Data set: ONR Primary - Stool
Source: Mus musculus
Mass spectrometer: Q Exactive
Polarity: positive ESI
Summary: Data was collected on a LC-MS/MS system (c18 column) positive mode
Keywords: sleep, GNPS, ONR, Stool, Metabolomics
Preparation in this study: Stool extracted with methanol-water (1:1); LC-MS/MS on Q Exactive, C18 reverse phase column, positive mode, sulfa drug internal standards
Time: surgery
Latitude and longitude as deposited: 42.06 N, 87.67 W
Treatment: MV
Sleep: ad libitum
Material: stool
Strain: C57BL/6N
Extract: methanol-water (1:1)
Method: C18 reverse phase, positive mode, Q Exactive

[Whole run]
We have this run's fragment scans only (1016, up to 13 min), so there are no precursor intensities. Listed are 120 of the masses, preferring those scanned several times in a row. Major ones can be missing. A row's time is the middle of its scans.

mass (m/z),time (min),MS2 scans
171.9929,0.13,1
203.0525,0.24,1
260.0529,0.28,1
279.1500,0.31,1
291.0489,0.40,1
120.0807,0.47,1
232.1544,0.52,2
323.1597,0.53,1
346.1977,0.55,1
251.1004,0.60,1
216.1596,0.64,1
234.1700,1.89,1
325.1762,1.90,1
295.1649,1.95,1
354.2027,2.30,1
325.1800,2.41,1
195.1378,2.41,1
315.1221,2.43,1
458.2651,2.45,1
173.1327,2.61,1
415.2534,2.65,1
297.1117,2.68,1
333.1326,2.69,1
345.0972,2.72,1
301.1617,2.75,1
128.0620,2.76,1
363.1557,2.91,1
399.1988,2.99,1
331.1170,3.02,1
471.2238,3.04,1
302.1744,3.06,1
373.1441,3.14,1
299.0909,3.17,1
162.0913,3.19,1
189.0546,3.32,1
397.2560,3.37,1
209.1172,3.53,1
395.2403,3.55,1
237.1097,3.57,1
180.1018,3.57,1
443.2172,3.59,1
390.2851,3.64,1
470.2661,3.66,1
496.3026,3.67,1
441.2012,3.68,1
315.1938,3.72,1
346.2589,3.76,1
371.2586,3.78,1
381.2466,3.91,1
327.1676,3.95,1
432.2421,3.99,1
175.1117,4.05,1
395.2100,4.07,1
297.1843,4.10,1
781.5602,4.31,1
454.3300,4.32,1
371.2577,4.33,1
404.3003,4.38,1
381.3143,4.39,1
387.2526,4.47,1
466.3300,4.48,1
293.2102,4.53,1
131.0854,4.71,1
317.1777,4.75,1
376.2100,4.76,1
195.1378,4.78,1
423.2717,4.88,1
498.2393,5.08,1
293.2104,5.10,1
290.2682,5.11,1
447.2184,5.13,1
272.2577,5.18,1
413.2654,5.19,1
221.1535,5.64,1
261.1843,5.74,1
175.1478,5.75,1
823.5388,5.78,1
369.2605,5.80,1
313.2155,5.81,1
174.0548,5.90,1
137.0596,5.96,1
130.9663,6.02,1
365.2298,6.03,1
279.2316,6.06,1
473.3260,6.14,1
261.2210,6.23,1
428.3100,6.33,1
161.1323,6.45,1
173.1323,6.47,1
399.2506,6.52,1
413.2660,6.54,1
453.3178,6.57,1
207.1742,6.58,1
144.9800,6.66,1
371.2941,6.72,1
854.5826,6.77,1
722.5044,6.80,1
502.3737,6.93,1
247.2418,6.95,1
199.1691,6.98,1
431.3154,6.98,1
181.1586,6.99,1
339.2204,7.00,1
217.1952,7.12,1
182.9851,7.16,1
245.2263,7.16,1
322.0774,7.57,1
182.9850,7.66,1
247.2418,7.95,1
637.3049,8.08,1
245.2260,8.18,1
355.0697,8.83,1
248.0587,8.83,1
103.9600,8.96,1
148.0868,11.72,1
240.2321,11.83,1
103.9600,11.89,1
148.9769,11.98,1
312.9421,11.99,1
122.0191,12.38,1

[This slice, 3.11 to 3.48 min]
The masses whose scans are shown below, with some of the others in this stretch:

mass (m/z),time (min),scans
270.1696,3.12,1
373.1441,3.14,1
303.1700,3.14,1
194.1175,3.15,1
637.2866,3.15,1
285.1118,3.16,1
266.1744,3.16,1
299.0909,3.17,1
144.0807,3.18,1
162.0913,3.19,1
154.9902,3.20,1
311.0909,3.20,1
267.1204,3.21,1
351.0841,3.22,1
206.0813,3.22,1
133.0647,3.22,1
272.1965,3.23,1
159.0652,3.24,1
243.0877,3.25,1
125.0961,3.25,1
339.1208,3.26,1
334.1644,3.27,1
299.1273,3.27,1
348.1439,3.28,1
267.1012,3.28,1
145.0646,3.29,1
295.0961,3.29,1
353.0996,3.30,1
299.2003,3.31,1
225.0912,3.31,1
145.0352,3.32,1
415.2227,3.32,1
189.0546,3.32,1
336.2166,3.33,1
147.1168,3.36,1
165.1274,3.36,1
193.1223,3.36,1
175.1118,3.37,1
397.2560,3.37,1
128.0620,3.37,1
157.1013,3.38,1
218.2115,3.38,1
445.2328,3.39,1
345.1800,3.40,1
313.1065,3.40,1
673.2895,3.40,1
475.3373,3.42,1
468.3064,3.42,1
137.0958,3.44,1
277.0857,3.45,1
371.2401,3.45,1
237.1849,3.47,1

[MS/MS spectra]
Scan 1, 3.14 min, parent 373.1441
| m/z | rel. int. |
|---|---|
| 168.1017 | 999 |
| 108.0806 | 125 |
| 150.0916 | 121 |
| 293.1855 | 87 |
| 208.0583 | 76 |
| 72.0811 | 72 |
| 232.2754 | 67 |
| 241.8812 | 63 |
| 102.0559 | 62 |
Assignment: Fragments with one fitting formula: 150.0916 C9H12NO+, 108.0806 C7H10N+, 72.0811 C4H10N+. Candidate ion formulas, none certain: C12H25N2O11+ 0.12.

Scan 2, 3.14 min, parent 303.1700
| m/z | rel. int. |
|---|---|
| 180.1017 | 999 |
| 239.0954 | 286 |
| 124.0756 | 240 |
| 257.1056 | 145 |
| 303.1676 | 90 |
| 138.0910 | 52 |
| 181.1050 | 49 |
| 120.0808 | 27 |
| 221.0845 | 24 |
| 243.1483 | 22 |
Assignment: Tentative composition C17H23N2O3+.
Assigned peaks:
- m/z 124.0756 C7H10NO+
- m/z 138.0910 C8H12NO+
- m/z 180.1017 C10H14NO2+
- m/z 257.1056 C15H15NO3+•
- m/z 303.1676 precursor

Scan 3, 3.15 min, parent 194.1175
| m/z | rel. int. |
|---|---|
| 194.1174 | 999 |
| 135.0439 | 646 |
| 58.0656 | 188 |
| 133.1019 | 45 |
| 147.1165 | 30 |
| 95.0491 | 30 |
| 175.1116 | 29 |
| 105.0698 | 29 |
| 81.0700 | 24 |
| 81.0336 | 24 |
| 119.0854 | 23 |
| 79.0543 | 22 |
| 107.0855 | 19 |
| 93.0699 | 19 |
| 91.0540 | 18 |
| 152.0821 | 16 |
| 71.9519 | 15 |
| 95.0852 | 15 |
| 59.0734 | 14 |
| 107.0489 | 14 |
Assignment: Tentatively (4-carboxyphenyl)methyl-trimethylazanium, C[N+](C)(C)Cc1ccc(C(=O)O)cc1 or a related isomer (C11H16NO2, [M]+).
Ranked candidates for C11H16NO2 [M]+:
- (4-carboxyphenyl)methyl-trimethylazanium, C[N+](C)(C)Cc1ccc(C(=O)O)cc1, p=0.48
- (3-carboxyphenyl)methyl-trimethylazanium, C[N+](C)(C)Cc1cccc(C(=O)O)c1, p=0.06
- not listed, p=0.46
Assigned peaks:
- m/z 58.0656 C3H8N+
- m/z 95.0491 C6H7O+ (C5H9NO lost)
- m/z 105.0698 C8H9+ (C3H7NO2 lost)
- m/z 133.1019 C10H13+ (CH3NO2 lost)
- m/z 135.0439 C8H7O2+ (C3H9N lost)
- m/z 194.1174 precursor

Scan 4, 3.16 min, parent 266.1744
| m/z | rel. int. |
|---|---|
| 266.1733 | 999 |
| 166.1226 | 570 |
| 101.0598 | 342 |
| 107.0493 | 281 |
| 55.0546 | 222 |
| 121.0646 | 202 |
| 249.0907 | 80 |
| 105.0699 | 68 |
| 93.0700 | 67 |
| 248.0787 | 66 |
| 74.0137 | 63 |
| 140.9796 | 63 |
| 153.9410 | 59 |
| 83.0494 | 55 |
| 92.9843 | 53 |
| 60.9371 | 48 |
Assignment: Candidate ion formulas, none certain: C15H24NO3+ 0.73. Under C15H24NO3+: fragment formulas: 166.1226 C10H16NO+, 121.0646 C8H9O+, 107.0493 C7H7O+, 105.0699 C8H9+, 101.0598 C5H9O2+, 93.0700 C7H9+, 83.0494 C5H7O+, 55.0546 C4H7+.

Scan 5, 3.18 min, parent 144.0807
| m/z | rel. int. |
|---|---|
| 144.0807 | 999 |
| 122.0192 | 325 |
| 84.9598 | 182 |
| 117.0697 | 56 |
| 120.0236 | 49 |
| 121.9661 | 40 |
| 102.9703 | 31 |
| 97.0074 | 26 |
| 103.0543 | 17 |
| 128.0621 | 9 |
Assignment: Composition C10H10N+; not identified further. This ion alone may not settle the call.

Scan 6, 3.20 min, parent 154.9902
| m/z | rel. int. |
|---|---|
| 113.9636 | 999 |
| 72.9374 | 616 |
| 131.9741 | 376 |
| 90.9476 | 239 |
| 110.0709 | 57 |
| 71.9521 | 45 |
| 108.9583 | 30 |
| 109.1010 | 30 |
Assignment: Reads as inorganic or metal-containing ion.

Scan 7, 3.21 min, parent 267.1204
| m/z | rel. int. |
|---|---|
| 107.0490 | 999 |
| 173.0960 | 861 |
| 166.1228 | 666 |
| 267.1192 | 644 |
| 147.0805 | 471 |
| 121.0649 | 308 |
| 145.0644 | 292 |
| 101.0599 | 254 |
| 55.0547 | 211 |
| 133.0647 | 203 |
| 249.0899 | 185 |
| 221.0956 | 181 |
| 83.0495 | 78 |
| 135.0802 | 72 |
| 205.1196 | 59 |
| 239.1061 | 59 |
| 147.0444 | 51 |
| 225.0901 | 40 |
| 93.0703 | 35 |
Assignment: Tentative composition C12H20NaO5+. This ion alone may not settle the call.
Assigned peaks:
- m/z 55.0547 C4H7+
- m/z 83.0495 C5H7O+
- m/z 101.0599 C5H9O2+
- m/z 107.0490 C7H7O+
- m/z 121.0649 C8H9O+
- m/z 133.0647 C9H9O+
- m/z 135.0802 C9H11O+
- m/z 145.0644 C10H9O+
- m/z 147.0444 C9H7O2+
- m/z 147.0805 C10H11O+
- m/z 173.0960 C12H13O+
- m/z 205.1196 C11H18NaO2+ (CH2O3 lost)
- m/z 267.1192 precursor

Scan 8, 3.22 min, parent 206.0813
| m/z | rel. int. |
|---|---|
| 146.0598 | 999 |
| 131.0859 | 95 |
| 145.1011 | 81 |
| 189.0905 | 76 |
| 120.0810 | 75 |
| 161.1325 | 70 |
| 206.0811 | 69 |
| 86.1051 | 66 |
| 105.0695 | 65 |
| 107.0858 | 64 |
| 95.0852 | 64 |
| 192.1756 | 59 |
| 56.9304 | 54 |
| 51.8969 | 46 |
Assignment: Ion C11H12NO3+, likely [M+H]+ of C11H11NO3; structure open.
Assigned peaks:
- m/z 105.0695 C8H9+
- m/z 107.0858 C8H11+ (C3HNO3 lost)
- m/z 120.0810 C8H10N+ (C3H2O3 lost)
- m/z 131.0859 C10H11+ (CHNO3 lost)
- m/z 146.0598 C9H8NO+ (C2H4O2 lost)
- m/z 206.0811 precursor

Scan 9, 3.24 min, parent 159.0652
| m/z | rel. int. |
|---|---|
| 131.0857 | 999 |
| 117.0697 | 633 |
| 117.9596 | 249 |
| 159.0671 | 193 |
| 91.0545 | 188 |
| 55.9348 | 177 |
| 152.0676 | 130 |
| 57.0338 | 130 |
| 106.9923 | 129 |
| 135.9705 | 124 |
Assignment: Tentative composition C7H11O4+. This scan alone may not settle the call.

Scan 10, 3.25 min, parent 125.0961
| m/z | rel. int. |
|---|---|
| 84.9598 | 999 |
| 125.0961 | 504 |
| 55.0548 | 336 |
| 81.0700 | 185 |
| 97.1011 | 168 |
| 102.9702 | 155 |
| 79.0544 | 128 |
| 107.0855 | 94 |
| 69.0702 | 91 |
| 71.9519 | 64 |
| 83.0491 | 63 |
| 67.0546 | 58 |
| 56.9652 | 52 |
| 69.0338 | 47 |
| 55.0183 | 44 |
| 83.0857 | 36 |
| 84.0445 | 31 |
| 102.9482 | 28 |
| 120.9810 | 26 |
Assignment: Ion C8H13O+, likely [M+H]+ of C8H12O; structure open.

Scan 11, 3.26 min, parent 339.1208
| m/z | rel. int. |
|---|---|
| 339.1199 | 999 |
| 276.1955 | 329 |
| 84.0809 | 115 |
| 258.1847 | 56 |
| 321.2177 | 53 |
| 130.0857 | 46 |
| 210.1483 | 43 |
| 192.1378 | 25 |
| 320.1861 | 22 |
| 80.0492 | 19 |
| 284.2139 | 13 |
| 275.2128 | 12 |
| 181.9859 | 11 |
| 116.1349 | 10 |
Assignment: Fragments with one fitting formula: 84.0809 C5H10N+, 80.0492 C5H6N+. Possible markers: 84.0809 (lysine or pipecolate immonium).

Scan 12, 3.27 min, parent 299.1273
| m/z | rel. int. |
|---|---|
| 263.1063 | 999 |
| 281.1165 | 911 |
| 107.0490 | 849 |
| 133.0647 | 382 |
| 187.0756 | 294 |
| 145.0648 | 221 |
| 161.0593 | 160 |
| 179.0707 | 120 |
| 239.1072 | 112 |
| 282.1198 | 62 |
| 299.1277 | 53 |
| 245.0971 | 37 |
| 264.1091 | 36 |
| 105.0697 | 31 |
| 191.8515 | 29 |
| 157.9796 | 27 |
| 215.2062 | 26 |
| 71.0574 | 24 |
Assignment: Enterolactone, C18H18O4, [M+H]+, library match (level 2). SMILES c1(O)cccc(CC2C(=O)OCC2Cc2cccc(O)c2)c1. (Lignans, neolignans and related compounds / Furanoid lignans).
Assigned peaks:
- m/z 107.0490 C7H7O+ (*Cc1cccc(O)c1)
- m/z 133.0647 C9H9O+
- m/z 145.0648 C10H9O+
- m/z 161.0593 C10H9O2+
- m/z 179.0707 C10H11O3+
- m/z 187.0756 C12H11O2+
- m/z 239.1072 C16H15O2+ (C2H4O2 lost)
- m/z 263.1063 C18H15O2+ (2 H2O lost)
- m/z 281.1165 C18H17O3+ (H2O lost)
- m/z 299.1277 precursor

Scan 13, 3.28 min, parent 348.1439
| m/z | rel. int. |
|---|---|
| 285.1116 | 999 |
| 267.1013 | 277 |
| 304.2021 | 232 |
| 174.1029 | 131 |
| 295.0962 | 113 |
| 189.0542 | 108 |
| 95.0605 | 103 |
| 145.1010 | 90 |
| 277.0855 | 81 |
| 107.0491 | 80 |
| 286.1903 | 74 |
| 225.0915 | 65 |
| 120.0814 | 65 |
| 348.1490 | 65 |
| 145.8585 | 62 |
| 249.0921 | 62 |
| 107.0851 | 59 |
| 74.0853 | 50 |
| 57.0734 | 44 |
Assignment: Ion C18H22NO6+, likely [M+NH4]+ of C18H18O6; structure open.
Ranked candidates for C18H18O6 [M+NH4]+:
- 2,2-bis[(2-hydroxyphenyl)methyl]butanedioic acid, O=C(O)CC(Cc1ccccc1O)(Cc1ccccc1O)C(=O)O, p=0.07
- 2,2-bis(3-hydroxyphenyl)hexanedioic acid, O=C(O)CCCC(C(=O)O)(c1cccc(O)c1)c1cccc(O)c1, p=0.06
- O=C(O)CCc1ccc(O)c(-c2cc(CCC(=O)O)ccc2O)c1, p=0.04
- not listed, p=0.83
Assigned peaks:
- m/z 107.0491 C7H7O+
- m/z 107.0851 C8H11+
- m/z 145.1010 C11H13+
- m/z 189.0542 C11H9O3+
- m/z 225.0915 C15H13O2+
- m/z 249.0921 C17H13O2+
- m/z 267.1013 C17H15O3+
- m/z 277.0855 C18H13O3+
- m/z 285.1116 C17H17O4+ (CH5NO2 lost)
- m/z 295.0962 C18H15O4+ (2 H2O + NH3 lost)

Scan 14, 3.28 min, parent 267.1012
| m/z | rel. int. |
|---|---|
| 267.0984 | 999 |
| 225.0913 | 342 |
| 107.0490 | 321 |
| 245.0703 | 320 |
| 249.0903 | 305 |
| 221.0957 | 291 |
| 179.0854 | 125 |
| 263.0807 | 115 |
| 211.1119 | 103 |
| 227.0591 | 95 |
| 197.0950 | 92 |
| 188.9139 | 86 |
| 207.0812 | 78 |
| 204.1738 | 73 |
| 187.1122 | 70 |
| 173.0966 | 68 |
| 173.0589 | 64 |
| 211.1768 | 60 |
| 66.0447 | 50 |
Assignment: Precursor loses H2O to 249.0903, C2H2O to 225.0913, CH2O2 to 221.0957, C2H4O2 to 207.0812. Fragments with one fitting formula: 107.0490 C7H7O+.

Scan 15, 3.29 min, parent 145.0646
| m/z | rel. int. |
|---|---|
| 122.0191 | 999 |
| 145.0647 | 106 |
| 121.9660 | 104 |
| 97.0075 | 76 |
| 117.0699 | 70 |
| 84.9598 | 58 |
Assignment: Tentative composition C10H9O+. May be an in-source fragment. Much of the strong signal is not assigned to this ion.

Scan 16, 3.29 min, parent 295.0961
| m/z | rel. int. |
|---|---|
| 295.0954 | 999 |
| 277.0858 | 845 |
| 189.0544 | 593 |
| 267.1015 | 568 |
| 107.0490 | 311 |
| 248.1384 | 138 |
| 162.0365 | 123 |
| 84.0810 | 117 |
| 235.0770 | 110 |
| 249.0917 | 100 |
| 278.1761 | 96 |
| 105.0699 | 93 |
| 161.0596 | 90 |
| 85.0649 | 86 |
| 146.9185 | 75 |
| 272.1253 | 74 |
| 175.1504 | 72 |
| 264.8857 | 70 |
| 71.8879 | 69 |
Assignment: Elutes with scan 13, and the two masses fit one molecule, C18H18O6, as [M+NH4]+ there and [M+H-2H2O]+ here. Without that clue: Precursor loses H2O to 277.0858, CO to 267.1015, CH2O2 to 249.0917. Fragments with one fitting formula: 107.0490 C7H7O+, 105.0699 C8H9+, 85.0649 C5H9O+, 84.0810 C5H10N+.

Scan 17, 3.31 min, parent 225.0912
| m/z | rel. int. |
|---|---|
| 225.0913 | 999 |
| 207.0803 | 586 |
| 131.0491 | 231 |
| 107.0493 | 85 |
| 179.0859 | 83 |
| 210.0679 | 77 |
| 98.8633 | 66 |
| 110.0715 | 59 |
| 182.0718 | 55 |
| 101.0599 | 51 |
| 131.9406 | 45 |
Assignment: Composition C15H13O2+; not identified further.
Assigned peaks:
- m/z 107.0493 C7H7O+
- m/z 131.0491 C9H7O+ (C6H6O lost)
- m/z 179.0859 C14H11+ (CH2O2 lost)
- m/z 207.0803 C15H11O+ (H2O lost)
- m/z 210.0679 C14H10O2+•
- m/z 225.0913 precursor

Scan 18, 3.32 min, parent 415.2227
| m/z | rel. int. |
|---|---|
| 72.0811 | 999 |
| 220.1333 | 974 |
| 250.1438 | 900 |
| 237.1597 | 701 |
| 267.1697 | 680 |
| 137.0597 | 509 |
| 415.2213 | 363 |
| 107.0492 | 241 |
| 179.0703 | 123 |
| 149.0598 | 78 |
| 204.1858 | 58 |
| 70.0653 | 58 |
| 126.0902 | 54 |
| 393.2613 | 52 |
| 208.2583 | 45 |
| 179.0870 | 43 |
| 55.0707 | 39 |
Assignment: Ion C23H31N2O5+, likely [M+H]+ of C23H30N2O5; structure open. Likely class: Phenols.
Ranked candidates for C23H30N2O5 [M+H]+:
- COc1cc(CCC(=O)NCCCCNC(=O)CCc2ccc(O)cc2)ccc1O (in silico), p=0.20
- not listed, p=0.80
Assigned peaks:
- m/z 70.0653 C4H8N+
- m/z 72.0811 C4H10N+
- m/z 107.0492 C7H7O+
- m/z 137.0597 C8H9O2+
- m/z 149.0598 C9H9O2+
- m/z 179.0703 C10H11O3+
- m/z 220.1333 C13H18NO2+
- m/z 237.1597 C13H21N2O2+
- m/z 250.1438 C14H20NO3+
- m/z 267.1697 C14H23N2O3+
- m/z 415.2213 precursor

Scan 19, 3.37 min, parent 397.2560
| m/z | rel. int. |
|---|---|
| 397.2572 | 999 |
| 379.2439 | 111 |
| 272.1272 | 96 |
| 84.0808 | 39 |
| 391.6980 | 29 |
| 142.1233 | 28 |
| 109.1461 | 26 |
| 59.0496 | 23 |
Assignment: Fragments with one fitting formula: 142.1233 C8H16NO+, 84.0808 C5H10N+, 59.0496 C3H7O+. Possible markers: 84.0808 (lysine or pipecolate immonium).

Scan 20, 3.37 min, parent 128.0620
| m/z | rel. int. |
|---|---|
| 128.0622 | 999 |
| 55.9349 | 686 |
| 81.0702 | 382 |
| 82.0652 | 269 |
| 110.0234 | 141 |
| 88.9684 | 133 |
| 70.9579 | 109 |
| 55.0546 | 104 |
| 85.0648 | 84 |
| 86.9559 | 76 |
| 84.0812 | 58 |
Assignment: No annotation.

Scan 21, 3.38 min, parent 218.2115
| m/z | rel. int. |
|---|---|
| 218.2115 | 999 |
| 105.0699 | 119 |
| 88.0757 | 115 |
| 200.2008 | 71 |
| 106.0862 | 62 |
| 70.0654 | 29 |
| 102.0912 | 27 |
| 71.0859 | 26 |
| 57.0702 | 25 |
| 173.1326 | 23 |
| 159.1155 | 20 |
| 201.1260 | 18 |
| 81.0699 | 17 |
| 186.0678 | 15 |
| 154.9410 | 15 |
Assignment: Composition C12H28NO2+; not identified further. Likely class: Organonitrogen compounds.
Assigned peaks:
- m/z 57.0702 C4H9+
- m/z 70.0654 C4H8N+
- m/z 71.0859 C5H11+
- m/z 81.0699 C6H9+
- m/z 88.0757 C4H10NO+
- m/z 102.0912 C5H12NO+
- m/z 106.0862 C4H12NO2+
- m/z 200.2008 C12H26NO+ (H2O lost)
- m/z 218.2115 precursor

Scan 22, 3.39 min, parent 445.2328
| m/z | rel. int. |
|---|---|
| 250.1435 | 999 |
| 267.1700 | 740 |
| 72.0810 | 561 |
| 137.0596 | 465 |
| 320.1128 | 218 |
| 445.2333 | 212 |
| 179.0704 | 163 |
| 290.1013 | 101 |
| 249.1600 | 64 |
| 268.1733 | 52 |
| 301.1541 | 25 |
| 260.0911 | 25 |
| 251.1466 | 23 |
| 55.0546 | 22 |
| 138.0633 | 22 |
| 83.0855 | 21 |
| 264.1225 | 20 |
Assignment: [M+H]+ of C24H32N2O6; best candidate, uncertain: JBIR-94, COc1cc(CCC(=O)NCCCCNC(=O)CCc2ccc(O)c(OC)c2)ccc1O. Likely class: Phenols.
Ranked candidates for C24H32N2O6 [M+H]+:
- JBIR-94, COc1cc(CCC(=O)NCCCCNC(=O)CCc2ccc(O)c(OC)c2)ccc1O, p=0.69
- not listed, p=0.31
Assigned peaks:
- m/z 72.0810 C4H10N+
- m/z 137.0596 C8H9O2+
- m/z 179.0704 C10H11O3+
- m/z 249.1600 C14H21N2O2+
- m/z 250.1435 C14H20NO3+
- m/z 267.1700 C14H23N2O3+
- m/z 290.1013 C15H16NO5+
- m/z 320.1128 C16H18NO6+
- m/z 445.2333 precursor

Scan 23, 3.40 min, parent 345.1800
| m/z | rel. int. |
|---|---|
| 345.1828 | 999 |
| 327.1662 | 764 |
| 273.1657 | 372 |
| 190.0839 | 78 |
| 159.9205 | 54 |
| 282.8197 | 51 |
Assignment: Tentative composition C19H25N2O4+. This scan alone may not settle the call.

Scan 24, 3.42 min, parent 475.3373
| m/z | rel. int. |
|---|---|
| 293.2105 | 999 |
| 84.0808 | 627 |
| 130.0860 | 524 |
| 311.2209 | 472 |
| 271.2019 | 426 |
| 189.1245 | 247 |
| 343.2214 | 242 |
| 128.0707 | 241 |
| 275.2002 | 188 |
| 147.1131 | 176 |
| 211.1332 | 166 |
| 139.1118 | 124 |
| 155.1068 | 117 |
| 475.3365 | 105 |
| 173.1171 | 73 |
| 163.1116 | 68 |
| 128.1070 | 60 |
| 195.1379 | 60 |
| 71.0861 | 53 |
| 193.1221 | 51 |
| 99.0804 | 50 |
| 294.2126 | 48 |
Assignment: Tentative composition C24H47N2O7+.
Assigned peaks:
- m/z 71.0861 C5H11+
- m/z 84.0808 C5H10N+
- m/z 99.0804 C6H11O+
- m/z 128.0707 C6H10NO2+
- m/z 128.1070 C7H14NO+
- m/z 130.0860 C6H12NO2+
- m/z 139.1118 C9H15O+
- m/z 147.1131 C6H15N2O2+
- m/z 155.1068 C9H15O2+
- m/z 163.1116 C11H15O+
- m/z 173.1171 C9H17O3+
- m/z 193.1221 C12H17O2+
- m/z 195.1379 C12H19O2+
- m/z 211.1332 C12H19O3+
- m/z 271.2019 C14H27N2O3+
- m/z 311.2209 C18H31O4+
- m/z 343.2214 C17H31N2O5+
- m/z 475.3365 precursor

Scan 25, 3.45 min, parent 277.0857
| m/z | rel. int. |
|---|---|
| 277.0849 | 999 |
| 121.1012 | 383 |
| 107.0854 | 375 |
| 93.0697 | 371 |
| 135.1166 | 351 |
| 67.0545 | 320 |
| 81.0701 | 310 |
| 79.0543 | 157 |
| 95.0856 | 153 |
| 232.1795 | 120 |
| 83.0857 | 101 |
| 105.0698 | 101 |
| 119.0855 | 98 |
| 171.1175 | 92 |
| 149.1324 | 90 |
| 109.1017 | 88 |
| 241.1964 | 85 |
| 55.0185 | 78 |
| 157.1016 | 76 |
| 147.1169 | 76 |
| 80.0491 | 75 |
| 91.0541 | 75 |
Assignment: Composition C18H13O3+; not identified further. This ion alone may not settle the call.

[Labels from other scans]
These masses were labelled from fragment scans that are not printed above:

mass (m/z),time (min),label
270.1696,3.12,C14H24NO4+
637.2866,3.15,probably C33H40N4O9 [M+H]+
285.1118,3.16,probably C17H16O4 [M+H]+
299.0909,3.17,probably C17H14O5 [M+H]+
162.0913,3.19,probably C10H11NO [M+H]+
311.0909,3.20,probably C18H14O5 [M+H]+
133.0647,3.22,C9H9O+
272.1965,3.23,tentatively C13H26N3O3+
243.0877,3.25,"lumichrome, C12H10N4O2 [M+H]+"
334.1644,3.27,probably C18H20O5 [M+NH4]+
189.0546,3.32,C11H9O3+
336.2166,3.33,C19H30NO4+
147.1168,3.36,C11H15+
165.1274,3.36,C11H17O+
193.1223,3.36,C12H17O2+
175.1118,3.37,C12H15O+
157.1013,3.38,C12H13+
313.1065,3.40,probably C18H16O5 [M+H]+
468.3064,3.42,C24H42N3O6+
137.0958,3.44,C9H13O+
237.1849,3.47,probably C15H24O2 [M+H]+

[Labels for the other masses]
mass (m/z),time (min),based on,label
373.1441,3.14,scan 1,unassigned
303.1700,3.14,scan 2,tentatively C17H23N2O3+
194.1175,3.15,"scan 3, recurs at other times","tentatively (4-carboxyphenyl)methyl-trimethylazanium or an isomer, C11H16NO2 [M]+, usually a lab contaminant (perhaps background, or a peak's tail)"
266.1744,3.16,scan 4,unassigned
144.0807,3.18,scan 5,probably C10H10N+
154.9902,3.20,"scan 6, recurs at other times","probably an inorganic or metal-containing ion (perhaps background, or a peak's tail)"
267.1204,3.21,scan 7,tentatively C12H20NaO5+
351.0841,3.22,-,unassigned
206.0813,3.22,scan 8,probably C11H11NO3 [M+H]+
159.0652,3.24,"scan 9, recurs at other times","tentatively C7H11O4+ (perhaps background, or a peak's tail)"
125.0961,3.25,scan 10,probably C8H12O [M+H]+
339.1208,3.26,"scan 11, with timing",probably [M+Na]+ of the molecule that gives 334.1644 (C18H20O5)
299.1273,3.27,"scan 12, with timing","putatively Enterolactone, C18H18O4 [M+H]+, though it may just be [M+H-H2O]+ of the molecule that gives 334.1644 (C18H20O5)"
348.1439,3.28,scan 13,probably C18H18O6 [M+NH4]+
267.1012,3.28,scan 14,unassigned
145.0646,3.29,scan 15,tentatively C10H9O+ (the spectrum may be mixed)
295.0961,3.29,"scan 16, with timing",probably [M+H-2H2O]+ of the molecule that gives 348.1439 (C18H18O6)
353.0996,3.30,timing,probably [M+Na]+ of the molecule that gives 348.1439 (C18H18O6)
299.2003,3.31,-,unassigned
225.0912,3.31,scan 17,C15H13O2+
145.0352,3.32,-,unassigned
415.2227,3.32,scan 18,probably C23H30N2O5 [M+H]+
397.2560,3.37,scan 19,unassigned
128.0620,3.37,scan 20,unassigned
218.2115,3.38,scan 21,C12H28NO2+
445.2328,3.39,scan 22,"tentatively JBIR-94, C24H32N2O6 [M+H]+"
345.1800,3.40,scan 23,tentatively C19H25N2O4+
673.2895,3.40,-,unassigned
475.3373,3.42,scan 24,tentatively C24H47N2O7+
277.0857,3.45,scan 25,probably C18H13O3+
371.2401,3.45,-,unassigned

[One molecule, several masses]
- At 3.27 min, 2 masses probably come from one molecule, C18H20O5: 334.1644 [M+NH4]+ and 339.1208 [M+Na]+.
- At 3.28 min, 3 masses probably come from one molecule, C18H18O6: 348.1439 [M+NH4]+, 353.0996 [M+Na]+ and 295.0961 [M+H-2H2O]+.